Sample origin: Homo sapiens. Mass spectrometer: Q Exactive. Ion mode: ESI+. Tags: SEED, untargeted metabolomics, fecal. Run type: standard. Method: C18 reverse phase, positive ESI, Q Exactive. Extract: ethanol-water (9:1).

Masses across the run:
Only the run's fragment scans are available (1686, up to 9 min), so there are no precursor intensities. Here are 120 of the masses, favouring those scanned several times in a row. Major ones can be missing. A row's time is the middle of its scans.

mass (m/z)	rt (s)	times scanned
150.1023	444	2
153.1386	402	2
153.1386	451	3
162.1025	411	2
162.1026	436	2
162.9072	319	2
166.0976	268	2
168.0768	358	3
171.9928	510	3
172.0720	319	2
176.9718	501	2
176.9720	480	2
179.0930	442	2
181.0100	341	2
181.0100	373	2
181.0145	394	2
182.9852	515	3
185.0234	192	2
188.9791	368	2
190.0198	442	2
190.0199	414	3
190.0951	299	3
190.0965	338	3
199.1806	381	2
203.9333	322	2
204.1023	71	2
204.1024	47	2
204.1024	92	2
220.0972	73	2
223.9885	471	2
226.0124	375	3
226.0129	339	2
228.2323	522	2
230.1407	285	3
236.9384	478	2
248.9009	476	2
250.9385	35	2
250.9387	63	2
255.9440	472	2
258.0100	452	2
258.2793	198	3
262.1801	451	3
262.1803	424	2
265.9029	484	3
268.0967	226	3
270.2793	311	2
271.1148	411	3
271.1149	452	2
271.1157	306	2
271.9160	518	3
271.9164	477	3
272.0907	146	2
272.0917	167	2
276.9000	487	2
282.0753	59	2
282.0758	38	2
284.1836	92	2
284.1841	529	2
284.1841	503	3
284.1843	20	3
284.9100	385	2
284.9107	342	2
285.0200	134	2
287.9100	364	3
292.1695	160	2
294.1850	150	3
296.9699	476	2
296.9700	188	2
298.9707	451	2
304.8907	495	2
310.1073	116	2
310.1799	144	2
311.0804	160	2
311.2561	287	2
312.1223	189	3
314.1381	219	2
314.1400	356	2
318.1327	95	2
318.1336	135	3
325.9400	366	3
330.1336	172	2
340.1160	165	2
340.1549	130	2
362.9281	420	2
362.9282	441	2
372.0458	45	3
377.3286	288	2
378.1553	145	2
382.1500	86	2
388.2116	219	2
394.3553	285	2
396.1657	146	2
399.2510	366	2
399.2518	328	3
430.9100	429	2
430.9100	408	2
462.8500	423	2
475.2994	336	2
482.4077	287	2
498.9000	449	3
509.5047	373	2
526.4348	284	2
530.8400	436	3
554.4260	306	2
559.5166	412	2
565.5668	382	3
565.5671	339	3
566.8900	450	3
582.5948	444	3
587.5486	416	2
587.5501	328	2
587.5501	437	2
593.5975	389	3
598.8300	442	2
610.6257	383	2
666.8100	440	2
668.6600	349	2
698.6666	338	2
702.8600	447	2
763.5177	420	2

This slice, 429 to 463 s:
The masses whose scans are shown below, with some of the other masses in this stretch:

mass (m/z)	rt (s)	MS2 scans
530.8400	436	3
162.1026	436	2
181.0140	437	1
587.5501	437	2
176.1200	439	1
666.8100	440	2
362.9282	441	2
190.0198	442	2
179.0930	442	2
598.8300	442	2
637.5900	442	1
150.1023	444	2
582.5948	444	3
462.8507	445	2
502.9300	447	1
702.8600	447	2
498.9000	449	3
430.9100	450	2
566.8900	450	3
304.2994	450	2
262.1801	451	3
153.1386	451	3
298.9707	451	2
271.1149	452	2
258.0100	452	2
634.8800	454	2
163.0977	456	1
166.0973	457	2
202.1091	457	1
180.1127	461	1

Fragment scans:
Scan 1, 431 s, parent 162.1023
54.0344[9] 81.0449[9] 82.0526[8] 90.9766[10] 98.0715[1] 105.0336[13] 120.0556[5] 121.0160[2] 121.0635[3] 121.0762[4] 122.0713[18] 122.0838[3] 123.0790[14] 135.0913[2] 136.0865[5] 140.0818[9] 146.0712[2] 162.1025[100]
Ion C9H12N3+, likely [M+H]+ of C9H11N3; structure open. (p = 0.86).
Fragment ions: m/z 54.0344 C3H4N+; m/z 81.0449 C4H5N2+; m/z 98.0715 C4H8N3+; m/z 120.0556 C6H6N3+; m/z 121.0635 C6H7N3+•; m/z 121.0762 C7H9N2+; m/z 122.0713 C6H8N3+; m/z 122.0838 C7H10N2+•; m/z 123.0790 C6H9N3+•; m/z 135.0913 C8H11N2+; m/z 136.0865 C7H10N3+; m/z 146.0712 C8H8N3+; m/z 162.1025 C9H12N3+ (precursor)

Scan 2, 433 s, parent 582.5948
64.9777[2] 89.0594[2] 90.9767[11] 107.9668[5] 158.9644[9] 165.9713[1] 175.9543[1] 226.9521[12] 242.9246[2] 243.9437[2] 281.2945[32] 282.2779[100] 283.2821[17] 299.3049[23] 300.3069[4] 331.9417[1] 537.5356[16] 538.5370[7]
[M+NH4]+ of C36H72N2O2; a weak lead is N-[2-(hexadecanoylamino)ethyl]octadecanamide, CCCCCCCCCCCCCCCCCC(=O)NCCNC(=O)CCCCCCCCCCCCCCC or something close to it. (p = 0.51).
Candidates for C36H72N2O2 [M+NH4]+, with the chance of each: N-[2-(hexadecanoylamino)ethyl]octadecanamide, CCCCCCCCCCCCCCCCCC(=O)NCCNC(=O)CCCCCCCCCCCCCCC 0.42; none of these 0.58
Fragment ions: m/z 281.2945 C18H37N2+; m/z 282.2779 C18H36NO+; m/z 299.3049 C18H39N2O+; m/z 537.5356 C34H69N2O2+

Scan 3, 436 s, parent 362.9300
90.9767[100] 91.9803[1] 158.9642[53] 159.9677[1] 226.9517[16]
Likely salt cluster ion. (p = 0.97)

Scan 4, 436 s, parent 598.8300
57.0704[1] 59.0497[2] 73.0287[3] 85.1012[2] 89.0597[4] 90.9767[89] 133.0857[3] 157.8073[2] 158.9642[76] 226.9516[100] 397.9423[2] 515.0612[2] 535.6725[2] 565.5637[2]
Likely inorganic or metal-containing ion. (p = 0.80)

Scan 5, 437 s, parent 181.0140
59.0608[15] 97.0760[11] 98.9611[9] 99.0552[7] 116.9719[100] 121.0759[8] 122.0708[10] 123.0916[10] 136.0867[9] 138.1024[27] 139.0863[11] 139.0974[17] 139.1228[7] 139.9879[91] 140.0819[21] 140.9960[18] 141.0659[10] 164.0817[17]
Likely nickel adduct ion: NiC6H9N3+. (p = 0.54)

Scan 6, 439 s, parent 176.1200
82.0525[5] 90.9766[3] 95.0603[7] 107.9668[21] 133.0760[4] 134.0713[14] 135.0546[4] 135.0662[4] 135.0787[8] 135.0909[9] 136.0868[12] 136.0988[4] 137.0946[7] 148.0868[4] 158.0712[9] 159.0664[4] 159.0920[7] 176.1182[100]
Best ion formula, uncertain: C10H14N3+. (p = 0.88).
Fragment ions: m/z 95.0603 C5H7N2+; m/z 133.0760 C8H9N2+; m/z 134.0713 C7H8N3+; m/z 135.0787 C7H9N3+•; m/z 135.0909 C8H11N2+; m/z 136.0868 C7H10N3+; m/z 136.0988 C8H12N2+•; m/z 137.0946 C7H11N3+•; m/z 148.0868 C8H10N3+; m/z 159.0920 C10H11N2+; m/z 176.1182 C10H14N3+ (precursor)

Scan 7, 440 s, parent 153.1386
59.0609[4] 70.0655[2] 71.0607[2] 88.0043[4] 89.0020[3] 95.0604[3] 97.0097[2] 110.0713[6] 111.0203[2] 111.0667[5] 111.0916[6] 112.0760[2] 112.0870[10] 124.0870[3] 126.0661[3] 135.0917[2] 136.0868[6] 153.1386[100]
Composition C9H17N2+; not identified further. This scan alone may not settle the call.

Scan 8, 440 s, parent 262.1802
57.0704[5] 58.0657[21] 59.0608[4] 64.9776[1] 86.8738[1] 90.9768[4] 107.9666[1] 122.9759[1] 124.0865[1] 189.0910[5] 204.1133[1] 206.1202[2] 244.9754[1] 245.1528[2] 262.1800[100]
Composition C16H24NO2+; not identified further. This scan alone may not settle the call. (p = 0.94).
Fragment ions: m/z 57.0704 C4H9+; m/z 58.0657 C3H8N+; m/z 189.0910 C12H13O2+; m/z 245.1528 C16H21O2+; m/z 262.1800 C16H24NO2+ (precursor)

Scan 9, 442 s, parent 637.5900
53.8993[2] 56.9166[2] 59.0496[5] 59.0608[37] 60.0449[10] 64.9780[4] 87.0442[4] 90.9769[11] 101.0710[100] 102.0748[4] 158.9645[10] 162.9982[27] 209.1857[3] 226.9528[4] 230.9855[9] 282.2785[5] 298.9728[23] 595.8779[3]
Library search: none. Ranked ion formulas (unconfirmed): C39H77N2O4+, score 0.19. Fragments with one fitting formula: 101.0710 C4H9N2O+, 60.0449 C2H6NO+, 59.0608 C2H7N2+.

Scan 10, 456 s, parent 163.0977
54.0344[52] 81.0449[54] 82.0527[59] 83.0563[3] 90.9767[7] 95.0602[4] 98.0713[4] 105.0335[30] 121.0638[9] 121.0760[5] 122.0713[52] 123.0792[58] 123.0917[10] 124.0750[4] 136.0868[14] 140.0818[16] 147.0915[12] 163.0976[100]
Composition C8H11N4+; not identified further. (p = 1.00).
Fragment ions: m/z 54.0344 C3H4N+; m/z 81.0449 C4H5N2+; m/z 95.0602 C5H7N2+; m/z 98.0713 C4H8N3+; m/z 121.0638 C6H7N3+•; m/z 121.0760 C7H9N2+; m/z 122.0713 C6H8N3+; m/z 123.0792 C6H9N3+•; m/z 123.0917 C7H11N2+; m/z 136.0868 C7H10N3+; m/z 163.0976 C8H11N4+ (precursor)

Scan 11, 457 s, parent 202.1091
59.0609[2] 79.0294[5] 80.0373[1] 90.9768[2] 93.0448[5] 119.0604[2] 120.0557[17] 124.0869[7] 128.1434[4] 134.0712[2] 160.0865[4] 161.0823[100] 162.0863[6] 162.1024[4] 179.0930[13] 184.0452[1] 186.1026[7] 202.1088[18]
Composition C10H12N5+; not identified further. (p = 0.99).
Fragment ions: m/z 79.0294 C4H3N2+; m/z 93.0448 C5H5N2+; m/z 120.0557 C6H6N3+; m/z 124.0869 C6H10N3+; m/z 161.0823 C8H9N4+; m/z 162.1024 C9H12N3+; m/z 202.1088 C10H12N5+ (precursor)

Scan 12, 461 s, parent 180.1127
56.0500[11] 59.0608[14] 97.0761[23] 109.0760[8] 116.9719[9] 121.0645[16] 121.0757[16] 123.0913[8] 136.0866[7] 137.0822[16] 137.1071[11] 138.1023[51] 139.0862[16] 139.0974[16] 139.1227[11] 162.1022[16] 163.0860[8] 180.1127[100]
Best ion formula, uncertain: C9H14N3O+. (p = 0.79).
Fragment ions: m/z 56.0500 C3H6N+; m/z 59.0608 C2H7N2+; m/z 97.0761 C5H9N2+; m/z 109.0760 C6H9N2+; m/z 121.0645 C8H9O+; m/z 121.0757 C7H9N2+; m/z 123.0913 C7H11N2+; m/z 136.0866 C7H10N3+; m/z 137.1071 C8H13N2+; m/z 138.1023 C7H12N3+; m/z 139.0862 C7H11N2O+; m/z 162.1022 C9H12N3+; m/z 163.0860 C9H11N2O+; m/z 180.1127 C9H14N3O+ (precursor)

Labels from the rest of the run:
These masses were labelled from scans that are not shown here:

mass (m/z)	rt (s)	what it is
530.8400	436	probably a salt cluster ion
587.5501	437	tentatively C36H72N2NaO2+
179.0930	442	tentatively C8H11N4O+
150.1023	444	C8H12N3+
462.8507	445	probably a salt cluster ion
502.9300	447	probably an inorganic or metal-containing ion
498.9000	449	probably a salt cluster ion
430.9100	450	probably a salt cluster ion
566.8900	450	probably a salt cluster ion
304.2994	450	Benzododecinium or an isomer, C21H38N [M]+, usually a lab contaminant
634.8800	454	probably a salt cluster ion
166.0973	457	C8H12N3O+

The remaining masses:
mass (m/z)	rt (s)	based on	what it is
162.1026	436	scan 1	probably C9H11N3 [M+H]+
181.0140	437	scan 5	probably a nickel adduct ion
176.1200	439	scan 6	tentatively C10H14N3+
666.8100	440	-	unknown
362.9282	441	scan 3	probably a salt cluster ion
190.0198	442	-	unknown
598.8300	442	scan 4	probably an inorganic or metal-containing ion
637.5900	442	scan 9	unknown
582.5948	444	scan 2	tentatively N-[2-(hexadecanoylamino)ethyl]octadecanamide or an isomer, C36H72N2O2 [M+NH4]+, usually a lab contaminant
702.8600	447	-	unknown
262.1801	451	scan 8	probably C16H24NO2+
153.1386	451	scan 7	probably C9H17N2+
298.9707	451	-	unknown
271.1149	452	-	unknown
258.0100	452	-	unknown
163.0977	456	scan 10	C8H11N4+
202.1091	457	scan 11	C10H12N5+
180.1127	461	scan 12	tentatively C9H14N3O+